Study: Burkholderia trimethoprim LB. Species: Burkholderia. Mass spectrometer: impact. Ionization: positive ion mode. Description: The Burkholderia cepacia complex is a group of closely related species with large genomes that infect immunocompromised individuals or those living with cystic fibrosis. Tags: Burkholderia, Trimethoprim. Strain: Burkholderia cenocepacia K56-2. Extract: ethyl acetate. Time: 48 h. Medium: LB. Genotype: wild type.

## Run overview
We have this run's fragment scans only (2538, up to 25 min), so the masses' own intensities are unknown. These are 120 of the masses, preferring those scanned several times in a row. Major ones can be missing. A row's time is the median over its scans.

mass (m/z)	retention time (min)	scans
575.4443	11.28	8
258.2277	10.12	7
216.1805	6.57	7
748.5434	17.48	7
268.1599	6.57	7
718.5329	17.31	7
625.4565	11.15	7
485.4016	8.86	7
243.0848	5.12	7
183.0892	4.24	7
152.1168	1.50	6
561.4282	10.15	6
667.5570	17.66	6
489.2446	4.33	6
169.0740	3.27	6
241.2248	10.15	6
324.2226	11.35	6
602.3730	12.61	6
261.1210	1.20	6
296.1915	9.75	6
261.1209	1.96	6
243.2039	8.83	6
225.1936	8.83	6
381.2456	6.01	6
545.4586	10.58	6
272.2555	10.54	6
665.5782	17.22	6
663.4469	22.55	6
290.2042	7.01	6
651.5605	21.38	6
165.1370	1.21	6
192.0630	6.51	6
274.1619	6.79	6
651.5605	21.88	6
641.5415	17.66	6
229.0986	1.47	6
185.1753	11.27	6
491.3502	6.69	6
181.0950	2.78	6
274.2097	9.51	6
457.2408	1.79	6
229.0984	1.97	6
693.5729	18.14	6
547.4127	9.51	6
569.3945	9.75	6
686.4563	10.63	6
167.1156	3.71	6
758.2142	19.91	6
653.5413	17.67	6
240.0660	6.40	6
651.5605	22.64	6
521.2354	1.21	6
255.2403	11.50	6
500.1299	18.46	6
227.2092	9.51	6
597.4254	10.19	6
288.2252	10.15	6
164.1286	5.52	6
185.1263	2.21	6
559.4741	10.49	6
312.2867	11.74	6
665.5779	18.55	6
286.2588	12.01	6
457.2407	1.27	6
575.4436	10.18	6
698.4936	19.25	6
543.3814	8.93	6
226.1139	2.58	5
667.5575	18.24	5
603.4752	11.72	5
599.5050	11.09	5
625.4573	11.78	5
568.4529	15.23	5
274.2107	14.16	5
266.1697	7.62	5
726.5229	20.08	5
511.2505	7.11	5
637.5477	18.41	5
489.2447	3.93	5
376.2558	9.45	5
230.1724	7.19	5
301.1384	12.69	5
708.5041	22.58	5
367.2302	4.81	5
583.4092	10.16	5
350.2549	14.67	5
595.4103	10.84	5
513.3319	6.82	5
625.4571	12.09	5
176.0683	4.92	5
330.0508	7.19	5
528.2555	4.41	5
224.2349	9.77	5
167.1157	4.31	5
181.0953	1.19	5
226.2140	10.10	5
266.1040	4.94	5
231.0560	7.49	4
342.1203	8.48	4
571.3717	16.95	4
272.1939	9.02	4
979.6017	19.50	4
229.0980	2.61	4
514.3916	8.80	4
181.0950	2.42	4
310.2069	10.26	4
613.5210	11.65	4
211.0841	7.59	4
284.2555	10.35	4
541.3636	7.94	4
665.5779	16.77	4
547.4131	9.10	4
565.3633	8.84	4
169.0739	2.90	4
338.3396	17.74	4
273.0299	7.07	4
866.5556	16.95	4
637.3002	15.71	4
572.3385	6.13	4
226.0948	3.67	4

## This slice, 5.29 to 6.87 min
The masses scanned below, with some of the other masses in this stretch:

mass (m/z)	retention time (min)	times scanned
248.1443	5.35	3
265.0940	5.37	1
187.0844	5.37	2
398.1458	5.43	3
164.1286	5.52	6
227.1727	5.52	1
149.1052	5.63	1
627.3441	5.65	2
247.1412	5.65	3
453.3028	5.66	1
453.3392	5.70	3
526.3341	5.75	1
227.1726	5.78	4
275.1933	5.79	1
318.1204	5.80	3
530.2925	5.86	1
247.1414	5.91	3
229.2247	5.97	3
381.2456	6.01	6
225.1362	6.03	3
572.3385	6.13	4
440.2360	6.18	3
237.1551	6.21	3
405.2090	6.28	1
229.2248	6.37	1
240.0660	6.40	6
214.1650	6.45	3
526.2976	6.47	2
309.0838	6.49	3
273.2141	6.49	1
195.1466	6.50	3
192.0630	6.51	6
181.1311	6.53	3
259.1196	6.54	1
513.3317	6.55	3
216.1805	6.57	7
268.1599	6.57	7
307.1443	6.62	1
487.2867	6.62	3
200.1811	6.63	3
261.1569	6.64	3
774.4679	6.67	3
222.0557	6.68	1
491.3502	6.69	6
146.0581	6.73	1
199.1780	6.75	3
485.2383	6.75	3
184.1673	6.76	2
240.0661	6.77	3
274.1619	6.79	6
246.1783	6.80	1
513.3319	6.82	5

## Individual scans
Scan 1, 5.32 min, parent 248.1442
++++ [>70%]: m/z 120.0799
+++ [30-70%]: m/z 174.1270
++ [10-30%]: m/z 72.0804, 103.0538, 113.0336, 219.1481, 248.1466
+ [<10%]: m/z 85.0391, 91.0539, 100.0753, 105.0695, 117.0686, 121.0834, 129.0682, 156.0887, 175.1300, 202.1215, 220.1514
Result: Low-mass fragments fit 174.1270 C12H16N+, 120.0799 C8H10N+, 103.0538 C8H7+, 91.0539 C7H7+, 72.0804 C4H10N+. Often a marker: 120.0799 (phenylalanine immonium); isomers are possible. Ranked ion formulas (unconfirmed): C15H22NS+ 0.33. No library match.

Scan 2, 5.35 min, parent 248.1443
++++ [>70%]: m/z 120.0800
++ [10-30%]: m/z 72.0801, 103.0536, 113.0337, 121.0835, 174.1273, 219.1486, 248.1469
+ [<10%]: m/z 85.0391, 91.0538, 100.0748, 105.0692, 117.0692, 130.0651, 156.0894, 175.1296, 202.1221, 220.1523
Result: Ranked ion formulas (unconfirmed): C15H22NS+ 0.63. The first would be C15H21NS as [M+H]+. Assuming C15H22NS+: fragments: 174.1273 C12H16N+, 120.0800 C8H10N+, 117.0692 C9H9+, 105.0692 C8H9+, 103.0536 C8H7+, 91.0538 C7H7+, 72.0801 C4H10N+. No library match.

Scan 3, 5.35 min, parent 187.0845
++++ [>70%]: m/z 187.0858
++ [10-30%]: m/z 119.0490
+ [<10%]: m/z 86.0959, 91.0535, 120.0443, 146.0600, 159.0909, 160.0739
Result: Composition C11H11N2O+; not identified further.
Assigned peaks: m/z 187.0858 precursor; m/z 159.0909 C10H11N2+; m/z 146.0600 C9H8NO+; m/z 120.0443 C7H6NO+; m/z 119.0490 C8H7O+; m/z 91.0535 C7H7+

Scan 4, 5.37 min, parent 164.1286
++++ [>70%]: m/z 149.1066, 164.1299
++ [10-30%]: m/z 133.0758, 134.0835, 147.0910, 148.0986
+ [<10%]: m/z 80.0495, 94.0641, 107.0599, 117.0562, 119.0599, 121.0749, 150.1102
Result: Low-mass fragments fit 149.1066 C9H13N2+, 107.0599 C6H7N2+, 94.0641 C6H8N+. Formula: undetermined. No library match. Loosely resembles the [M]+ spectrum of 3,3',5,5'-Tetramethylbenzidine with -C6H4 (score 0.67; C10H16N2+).

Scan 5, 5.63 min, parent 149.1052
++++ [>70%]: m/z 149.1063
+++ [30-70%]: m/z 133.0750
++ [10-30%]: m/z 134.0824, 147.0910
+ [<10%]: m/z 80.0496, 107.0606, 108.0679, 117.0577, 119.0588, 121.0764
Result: C9H13N2+; most likely C9H12N2 as [M+H]+. No structure assigned. Class: Diazines.
Assigned peaks: m/z 149.1063 precursor; m/z 133.0750 C8H9N2+; m/z 121.0764 C7H9N2+; m/z 117.0577 C8H7N+•; m/z 108.0679 C6H8N2+•; m/z 107.0606 C6H7N2+; m/z 80.0496 C5H6N+

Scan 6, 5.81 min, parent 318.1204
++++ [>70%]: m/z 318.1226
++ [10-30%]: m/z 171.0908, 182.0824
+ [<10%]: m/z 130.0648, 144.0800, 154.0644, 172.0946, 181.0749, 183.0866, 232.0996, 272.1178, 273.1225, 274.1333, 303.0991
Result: Composition C19H16N3O2+; not identified further.
Assigned peaks: m/z 318.1226 precursor; m/z 274.1333 C18H16N3+; m/z 272.1178 C18H14N3+; m/z 232.0996 C16H12N2+•; m/z 182.0824 C12H10N2+•; m/z 181.0749 C12H9N2+; m/z 171.0908 C11H11N2+; m/z 154.0644 C11H8N+; m/z 144.0800 C10H10N+; m/z 130.0648 C9H8N+

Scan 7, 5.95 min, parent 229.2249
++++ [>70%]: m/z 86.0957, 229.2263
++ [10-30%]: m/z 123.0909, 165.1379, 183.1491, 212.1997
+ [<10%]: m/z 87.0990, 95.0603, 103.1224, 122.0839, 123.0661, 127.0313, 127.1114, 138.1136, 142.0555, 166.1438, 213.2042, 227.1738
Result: C13H29N2O+; most likely C13H28N2O as [M+H]+. No structure assigned. Class: Carboximidic acids and derivatives.
Assigned peaks: m/z 229.2263 precursor; m/z 212.1997 C13H26NO+; m/z 127.1114 C8H15O+; m/z 103.1224 C5H15N2+; m/z 86.0957 C5H12N+

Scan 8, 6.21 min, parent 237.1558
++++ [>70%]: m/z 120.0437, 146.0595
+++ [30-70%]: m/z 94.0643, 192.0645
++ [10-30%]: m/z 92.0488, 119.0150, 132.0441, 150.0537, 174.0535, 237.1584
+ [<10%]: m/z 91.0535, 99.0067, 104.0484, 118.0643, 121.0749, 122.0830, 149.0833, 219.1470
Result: Tentative composition C13H21N2O2+.

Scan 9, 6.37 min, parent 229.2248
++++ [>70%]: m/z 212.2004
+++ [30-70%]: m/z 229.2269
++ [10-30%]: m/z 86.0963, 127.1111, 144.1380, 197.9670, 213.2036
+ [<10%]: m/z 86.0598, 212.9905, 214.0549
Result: C13H29N2O+; most likely C13H28N2O as [M+H]+. No structure assigned.
Assigned peaks: m/z 229.2269 precursor; m/z 212.2004 C13H26NO+; m/z 144.1380 C8H18NO+; m/z 127.1111 C8H15O+; m/z 86.0963 C5H12N+; m/z 86.0598 C4H8NO+
Chance of each structure for C13H28N2O [M+H]+: N-(3-aminopropyl)decanamide, CCCCCCCCCC(=O)NCCCN: 0.09; N-(5-aminopentyl)octanamide, CCCCCCCC(=O)NCCCCCN (in silico): 0.05; something else: 0.86

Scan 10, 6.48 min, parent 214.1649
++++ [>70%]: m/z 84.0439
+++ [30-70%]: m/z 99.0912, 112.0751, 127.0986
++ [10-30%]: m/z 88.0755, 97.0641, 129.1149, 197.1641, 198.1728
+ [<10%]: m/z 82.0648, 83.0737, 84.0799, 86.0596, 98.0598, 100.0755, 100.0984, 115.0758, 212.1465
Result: Low-mass fragments fit 99.0912 C5H11N2+. Ranked ion formulas (unconfirmed): C9H20N5O+ 0.10. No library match.

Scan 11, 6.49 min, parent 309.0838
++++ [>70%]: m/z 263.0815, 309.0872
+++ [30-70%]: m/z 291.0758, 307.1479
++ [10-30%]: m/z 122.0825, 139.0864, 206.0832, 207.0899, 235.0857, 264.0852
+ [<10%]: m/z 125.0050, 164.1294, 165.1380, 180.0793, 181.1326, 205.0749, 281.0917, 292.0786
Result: C17H13N2O4+; most likely C17H12N2O4 as [M+H]+. No structure assigned. Class: Harmala alkaloids.
Assigned peaks: m/z 309.0872 precursor; m/z 291.0758 C17H11N2O3+; m/z 281.0917 C16H13N2O3+; m/z 263.0815 C16H11N2O2+; m/z 235.0857 C15H11N2O+; m/z 206.0832 C14H10N2+•; m/z 205.0749 C14H9N2+; m/z 180.0793 C13H10N+
Chance of each structure for C17H12N2O4 [M+H]+: Flazin, O=C(O)c1cc2c([nH]c3ccccc32)c(-c2ccc(CO)o2)n1: 0.47; Chaetominedione, O=c1[nH]c(=O)c(-c2ccc(CO)o2)c2[nH]c3ccccc3cc1-2: 0.10; O=C1c2ccncc2-c2[nH]c(=O)c3cc(CO)c(CO)cc3c21: 0.07; O=C1c2ncccc2-c2[nH]c(=O)c3cc(CO)c(CO)cc3c21: 0.05; something else: 0.31

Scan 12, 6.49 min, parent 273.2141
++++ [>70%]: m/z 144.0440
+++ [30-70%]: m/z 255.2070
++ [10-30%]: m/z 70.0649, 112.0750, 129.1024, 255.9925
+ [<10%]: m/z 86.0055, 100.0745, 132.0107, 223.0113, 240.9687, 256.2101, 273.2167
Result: Low-mass fragments fit 70.0649 C4H8N+. Often a marker: 70.0649 (proline immonium); isomers are possible. Formula: undetermined. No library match.

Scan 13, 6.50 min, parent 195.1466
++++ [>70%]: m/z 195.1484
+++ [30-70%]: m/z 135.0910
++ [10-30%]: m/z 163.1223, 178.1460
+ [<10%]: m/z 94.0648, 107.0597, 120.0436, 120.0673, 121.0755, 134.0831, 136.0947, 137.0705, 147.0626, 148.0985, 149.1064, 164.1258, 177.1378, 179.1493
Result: Composition C11H19N2O+; not identified further. Class: Diazines.
Assigned peaks: m/z 195.1484 precursor; m/z 178.1460 C11H18N2+•; m/z 177.1378 C11H17N2+; m/z 163.1223 C10H15N2+; m/z 149.1064 C9H13N2+; m/z 135.0910 C8H11N2+; m/z 121.0755 C7H9N2+

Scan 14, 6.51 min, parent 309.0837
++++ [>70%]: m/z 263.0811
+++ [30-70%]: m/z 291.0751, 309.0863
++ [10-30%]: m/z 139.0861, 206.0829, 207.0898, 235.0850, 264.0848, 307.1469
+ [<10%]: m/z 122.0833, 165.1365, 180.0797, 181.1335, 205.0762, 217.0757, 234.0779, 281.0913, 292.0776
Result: C17H13N2O4+; most likely C17H12N2O4 as [M+H]+. No structure assigned. Class: Harmala alkaloids.
Assigned peaks: m/z 309.0863 precursor; m/z 291.0751 C17H11N2O3+; m/z 281.0913 C16H13N2O3+; m/z 263.0811 C16H11N2O2+; m/z 235.0850 C15H11N2O+; m/z 217.0757 C15H9N2+; m/z 206.0829 C14H10N2+•; m/z 205.0762 C14H9N2+; m/z 180.0797 C13H10N+
Chance of each structure for C17H12N2O4 [M+H]+: Flazin, O=C(O)c1cc2c([nH]c3ccccc32)c(-c2ccc(CO)o2)n1: 0.47; Chaetominedione, O=c1[nH]c(=O)c(-c2ccc(CO)o2)c2[nH]c3ccccc3cc1-2: 0.10; O=C1c2ccncc2-c2[nH]c(=O)c3cc(CO)c(CO)cc3c21: 0.07; O=C1c2ncccc2-c2[nH]c(=O)c3cc(CO)c(CO)cc3c21: 0.05; something else: 0.31

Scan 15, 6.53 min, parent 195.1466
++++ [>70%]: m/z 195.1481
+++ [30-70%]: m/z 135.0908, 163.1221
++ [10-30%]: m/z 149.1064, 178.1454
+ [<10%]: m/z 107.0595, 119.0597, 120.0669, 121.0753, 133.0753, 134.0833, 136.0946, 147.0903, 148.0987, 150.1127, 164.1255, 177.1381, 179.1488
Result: Composition C11H19N2O+; not identified further. Class: Diazines.
Assigned peaks: m/z 195.1481 precursor; m/z 178.1454 C11H18N2+•; m/z 177.1381 C11H17N2+; m/z 163.1221 C10H15N2+; m/z 149.1064 C9H13N2+; m/z 135.0908 C8H11N2+; m/z 121.0753 C7H9N2+; m/z 107.0595 C6H7N2+

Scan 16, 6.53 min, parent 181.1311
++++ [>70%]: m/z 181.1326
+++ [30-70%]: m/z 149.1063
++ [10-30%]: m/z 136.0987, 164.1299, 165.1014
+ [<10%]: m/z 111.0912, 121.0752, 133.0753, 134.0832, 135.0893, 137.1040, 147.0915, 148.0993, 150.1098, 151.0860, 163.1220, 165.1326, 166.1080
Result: C10H17N2O+; most likely C10H16N2O as [M+H]+. No structure assigned.
Assigned peaks: m/z 181.1326 precursor; m/z 165.1014 C9H13N2O+; m/z 164.1299 C10H16N2+•; m/z 163.1220 C10H15N2+; m/z 151.0860 C8H11N2O+; m/z 149.1063 C9H13N2+; m/z 136.0987 C8H12N2+•; m/z 134.0832 C8H10N2+•; m/z 133.0753 C8H9N2+; m/z 121.0752 C7H9N2+
Chance of each structure for C10H16N2O [M+H]+: 1-oxido-2,5-di(propan-2-yl)pyrazin-1-ium, CC(C)c1c[n+]([O-])c(C(C)C)cn1: 0.36; something else: 0.64

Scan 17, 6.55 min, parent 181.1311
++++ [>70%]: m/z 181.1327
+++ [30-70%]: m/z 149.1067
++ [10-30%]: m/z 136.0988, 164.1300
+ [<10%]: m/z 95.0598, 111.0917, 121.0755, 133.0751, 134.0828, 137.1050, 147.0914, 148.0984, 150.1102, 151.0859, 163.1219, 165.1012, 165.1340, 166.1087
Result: C10H17N2O+; most likely C10H16N2O as [M+H]+. No structure assigned.
Assigned peaks: m/z 181.1327 precursor; m/z 165.1012 C9H13N2O+; m/z 164.1300 C10H16N2+•; m/z 163.1219 C10H15N2+; m/z 151.0859 C8H11N2O+; m/z 149.1067 C9H13N2+; m/z 136.0988 C8H12N2+•; m/z 134.0828 C8H10N2+•; m/z 133.0751 C8H9N2+; m/z 121.0755 C7H9N2+; m/z 111.0917 C6H11N2+
Chance of each structure for C10H16N2O [M+H]+: 1-oxido-2,5-di(propan-2-yl)pyrazin-1-ium, CC(C)c1c[n+]([O-])c(C(C)C)cn1: 0.36; something else: 0.64

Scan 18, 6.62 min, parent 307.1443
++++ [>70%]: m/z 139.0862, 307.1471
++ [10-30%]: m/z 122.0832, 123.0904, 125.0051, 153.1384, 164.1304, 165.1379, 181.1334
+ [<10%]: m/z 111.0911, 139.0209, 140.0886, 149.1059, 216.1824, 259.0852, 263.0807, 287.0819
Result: Ranked ion formulas (unconfirmed): C16H23N2O2S+ 0.75. The first would be C16H22N2O2S as [M+H]+. Assuming C16H23N2O2S+: assigned ions: 181.1334 C10H17N2O+, 165.1379 C10H17N2+, 153.1384 C9H17N2+, 149.1059 C9H13N2+, 139.0862 C7H11N2O+, 139.0209 C7H7OS+, 125.0051 C6H5OS+, 123.0904 C7H11N2+, 111.0911 C6H11N2+. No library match.

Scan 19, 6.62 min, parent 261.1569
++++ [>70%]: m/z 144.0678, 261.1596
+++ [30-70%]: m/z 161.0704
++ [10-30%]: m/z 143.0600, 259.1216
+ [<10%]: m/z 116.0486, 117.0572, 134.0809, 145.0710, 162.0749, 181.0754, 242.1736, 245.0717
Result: Tentative composition C15H21N2O2+.
Assigned peaks: m/z 261.1596 precursor; m/z 181.0754 C12H9N2+; m/z 161.0704 C9H9N2O+; m/z 144.0678 C9H8N2+•; m/z 143.0600 C9H7N2+; m/z 116.0486 C8H6N+

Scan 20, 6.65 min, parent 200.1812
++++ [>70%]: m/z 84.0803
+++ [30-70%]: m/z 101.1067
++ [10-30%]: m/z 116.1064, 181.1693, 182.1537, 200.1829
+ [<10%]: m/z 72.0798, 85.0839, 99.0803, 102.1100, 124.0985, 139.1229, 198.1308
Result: C11H23N2O+; most likely C11H22N2O as [M+H]+. No structure assigned. The selected precursor is its M+1 isotope peak.

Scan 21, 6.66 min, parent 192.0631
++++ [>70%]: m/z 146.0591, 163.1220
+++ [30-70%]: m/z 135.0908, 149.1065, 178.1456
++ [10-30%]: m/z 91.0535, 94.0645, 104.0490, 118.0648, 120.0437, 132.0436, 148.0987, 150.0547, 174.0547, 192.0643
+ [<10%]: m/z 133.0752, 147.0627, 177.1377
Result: Tentative composition C10H10NO3+. Much of the strong signal is not assigned to this ion.

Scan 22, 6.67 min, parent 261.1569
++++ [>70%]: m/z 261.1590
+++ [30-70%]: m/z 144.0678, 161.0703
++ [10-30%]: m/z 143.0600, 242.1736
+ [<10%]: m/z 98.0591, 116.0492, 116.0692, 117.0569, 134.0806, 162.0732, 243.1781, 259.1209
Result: Tentative composition C15H21N2O2+.
Assigned peaks: m/z 261.1590 precursor; m/z 161.0703 C9H9N2O+; m/z 144.0678 C9H8N2+•; m/z 143.0600 C9H7N2+; m/z 116.0492 C8H6N+; m/z 98.0591 C5H8NO+

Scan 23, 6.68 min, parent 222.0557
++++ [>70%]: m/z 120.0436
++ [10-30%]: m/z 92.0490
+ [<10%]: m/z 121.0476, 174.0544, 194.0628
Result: Tentative composition C11H12NO2S+.
Assigned peaks: m/z 194.0628 C10H12NOS+; m/z 174.0544 C10H8NO2+; m/z 120.0436 C7H6NO+; m/z 92.0490 C6H6N+

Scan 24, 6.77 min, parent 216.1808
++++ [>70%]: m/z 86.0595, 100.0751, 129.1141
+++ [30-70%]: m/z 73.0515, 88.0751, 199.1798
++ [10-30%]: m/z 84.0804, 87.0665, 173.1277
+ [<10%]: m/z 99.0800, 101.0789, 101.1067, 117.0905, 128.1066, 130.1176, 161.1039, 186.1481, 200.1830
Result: Low-mass fragments fit 101.1067 C5H13N2+. Ranked ion formulas (unconfirmed): C9H22N5O+ 0.09. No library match.

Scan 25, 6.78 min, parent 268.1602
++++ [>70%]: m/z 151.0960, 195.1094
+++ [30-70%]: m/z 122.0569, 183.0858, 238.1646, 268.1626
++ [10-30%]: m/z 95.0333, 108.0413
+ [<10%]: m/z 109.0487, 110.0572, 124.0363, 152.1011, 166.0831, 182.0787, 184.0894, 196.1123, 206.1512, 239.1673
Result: C11H23N3NaO3+; most likely C11H23N3O3 as [M+Na]+. No structure assigned. Another ion of the same compound would help confirm this.
Assigned peaks: m/z 268.1626 precursor; m/z 195.1094 C8H16N2NaO2+; m/z 182.0787 C7H13NNaO3+; m/z 166.0831 C7H13NNaO2+; m/z 122.0569 C5H9NNaO+; m/z 110.0572 C4H9NNaO+; m/z 108.0413 C4H7NNaO+

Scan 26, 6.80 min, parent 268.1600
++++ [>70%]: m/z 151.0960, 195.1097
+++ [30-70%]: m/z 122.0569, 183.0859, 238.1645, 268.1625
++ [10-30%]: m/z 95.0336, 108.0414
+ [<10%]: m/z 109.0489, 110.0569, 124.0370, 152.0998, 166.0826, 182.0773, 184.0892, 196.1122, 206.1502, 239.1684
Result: C11H23N3NaO3+; most likely C11H23N3O3 as [M+Na]+. No structure assigned. Another ion of the same compound would help confirm this.
Assigned peaks: m/z 268.1625 precursor; m/z 195.1097 C8H16N2NaO2+; m/z 166.0826 C7H13NNaO2+; m/z 122.0569 C5H9NNaO+; m/z 110.0569 C4H9NNaO+; m/z 108.0414 C4H7NNaO+

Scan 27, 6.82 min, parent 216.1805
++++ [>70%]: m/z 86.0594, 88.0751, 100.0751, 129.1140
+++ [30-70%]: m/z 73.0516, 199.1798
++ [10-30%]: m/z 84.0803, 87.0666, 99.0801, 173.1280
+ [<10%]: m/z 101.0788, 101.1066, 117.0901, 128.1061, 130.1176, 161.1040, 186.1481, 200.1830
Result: Ranked ion formulas (unconfirmed): C9H22N5O+ 0.60. The first would be C9H21N5O as [M+H]+. Assuming C9H22N5O+: fragment formulas: 129.1140 C5H13N4+, 128.1061 C7H14NO+, 101.1066 C5H13N2+, 100.0751 C5H10NO+, 99.0801 C6H11O+, 88.0751 C4H10NO+, 86.0594 C4H8NO+, 84.0803 C5H10N+. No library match.

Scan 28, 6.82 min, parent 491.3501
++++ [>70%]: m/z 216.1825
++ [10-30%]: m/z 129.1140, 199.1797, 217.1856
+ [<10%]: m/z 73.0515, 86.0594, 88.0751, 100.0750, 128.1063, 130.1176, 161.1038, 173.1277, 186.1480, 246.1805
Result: C22H47N6O6+; most likely C11H23N3O3 as [2M+H]+. No structure assigned. Another ion of the same compound would help confirm this.
Assigned peaks: m/z 246.1805 C11H24N3O3+; m/z 199.1797 C11H23N2O+; m/z 129.1140 C5H13N4+; m/z 100.0750 C5H10NO+; m/z 86.0594 C4H8NO+

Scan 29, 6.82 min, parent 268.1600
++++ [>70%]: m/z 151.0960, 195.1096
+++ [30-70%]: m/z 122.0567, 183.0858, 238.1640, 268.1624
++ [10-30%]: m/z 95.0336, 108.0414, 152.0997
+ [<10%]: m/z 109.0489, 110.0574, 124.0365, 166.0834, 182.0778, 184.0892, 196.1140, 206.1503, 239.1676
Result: C11H23N3NaO3+; most likely C11H23N3O3 as [M+Na]+. No structure assigned. Another ion of the same compound would help confirm this.
Assigned peaks: m/z 268.1624 precursor; m/z 195.1096 C8H16N2NaO2+; m/z 166.0834 C7H13NNaO2+; m/z 122.0567 C5H9NNaO+; m/z 110.0574 C4H9NNaO+; m/z 108.0414 C4H7NNaO+

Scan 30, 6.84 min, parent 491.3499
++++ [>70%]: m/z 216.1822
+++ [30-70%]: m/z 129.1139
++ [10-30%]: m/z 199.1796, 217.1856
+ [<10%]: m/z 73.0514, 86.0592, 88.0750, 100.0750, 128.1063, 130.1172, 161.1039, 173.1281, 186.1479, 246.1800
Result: C22H47N6O6+; most likely C11H23N3O3 as [2M+H]+. No structure assigned. Another ion of the same compound would help confirm this.
Assigned peaks: m/z 246.1800 C11H24N3O3+; m/z 216.1822 C9H22N5O+; m/z 199.1796 C11H23N2O+; m/z 129.1139 C5H13N4+; m/z 100.0750 C5H10NO+; m/z 88.0750 C4H10NO+; m/z 86.0592 C4H8NO+

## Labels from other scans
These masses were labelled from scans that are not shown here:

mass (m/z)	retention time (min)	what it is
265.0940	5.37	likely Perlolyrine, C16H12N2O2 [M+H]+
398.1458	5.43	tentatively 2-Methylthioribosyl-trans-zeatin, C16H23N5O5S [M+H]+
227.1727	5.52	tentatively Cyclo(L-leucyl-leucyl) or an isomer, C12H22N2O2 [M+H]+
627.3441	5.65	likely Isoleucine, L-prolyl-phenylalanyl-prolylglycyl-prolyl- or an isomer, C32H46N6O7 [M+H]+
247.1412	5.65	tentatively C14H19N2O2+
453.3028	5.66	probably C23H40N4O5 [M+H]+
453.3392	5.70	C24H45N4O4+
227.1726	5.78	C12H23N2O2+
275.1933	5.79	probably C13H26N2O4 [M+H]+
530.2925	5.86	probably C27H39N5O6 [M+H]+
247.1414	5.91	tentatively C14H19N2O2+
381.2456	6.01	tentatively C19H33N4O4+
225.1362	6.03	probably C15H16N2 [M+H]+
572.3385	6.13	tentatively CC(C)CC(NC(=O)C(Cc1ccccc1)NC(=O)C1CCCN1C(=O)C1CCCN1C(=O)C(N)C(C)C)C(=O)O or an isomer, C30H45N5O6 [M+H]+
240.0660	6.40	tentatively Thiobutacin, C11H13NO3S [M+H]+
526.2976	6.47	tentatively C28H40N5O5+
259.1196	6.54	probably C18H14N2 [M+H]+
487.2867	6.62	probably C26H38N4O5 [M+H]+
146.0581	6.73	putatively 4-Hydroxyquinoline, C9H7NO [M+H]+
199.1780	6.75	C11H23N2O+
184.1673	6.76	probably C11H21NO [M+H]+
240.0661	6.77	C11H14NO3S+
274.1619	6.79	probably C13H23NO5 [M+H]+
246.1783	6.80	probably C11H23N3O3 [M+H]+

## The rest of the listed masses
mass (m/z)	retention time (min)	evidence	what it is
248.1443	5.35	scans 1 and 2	unlabelled
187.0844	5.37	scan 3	C11H11N2O+
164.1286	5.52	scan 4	unlabelled
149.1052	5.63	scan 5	probably C9H12N2 [M+H]+
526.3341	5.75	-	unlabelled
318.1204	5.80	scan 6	C19H16N3O2+
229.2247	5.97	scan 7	probably C13H28N2O [M+H]+
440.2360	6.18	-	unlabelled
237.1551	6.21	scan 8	tentatively C13H21N2O2+
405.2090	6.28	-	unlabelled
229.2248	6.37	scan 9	probably C13H28N2O [M+H]+
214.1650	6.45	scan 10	unlabelled
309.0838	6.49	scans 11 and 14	probably C17H12N2O4 [M+H]+
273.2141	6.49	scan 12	unlabelled
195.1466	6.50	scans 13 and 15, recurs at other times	C11H19N2O+ (perhaps background, or a peak's tail)
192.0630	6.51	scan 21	tentatively C10H10NO3+ (the spectrum may be mixed)
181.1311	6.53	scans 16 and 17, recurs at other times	probably C10H16N2O [M+H]+ (perhaps background, or a peak's tail)
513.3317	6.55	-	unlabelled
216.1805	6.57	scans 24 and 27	unlabelled
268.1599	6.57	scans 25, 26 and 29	probably C11H23N3O3 [M+Na]+
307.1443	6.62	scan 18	unlabelled
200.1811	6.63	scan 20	perhaps an isotope peak of C11H23N2O+
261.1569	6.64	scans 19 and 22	tentatively C15H21N2O2+
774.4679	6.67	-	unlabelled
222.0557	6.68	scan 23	tentatively C11H12NO2S+
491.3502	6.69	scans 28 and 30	probably C11H23N3O3 [2M+H]+
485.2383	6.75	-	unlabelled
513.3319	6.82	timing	probably [2M+Na]+ of the molecule that gives 246.1783 (C11H23N3O3)

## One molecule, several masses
- At 6.80 min, 2 masses probably come from one molecule, C11H23N3O3: 246.1783 [M+H]+ and 513.3319 [2M+Na]+.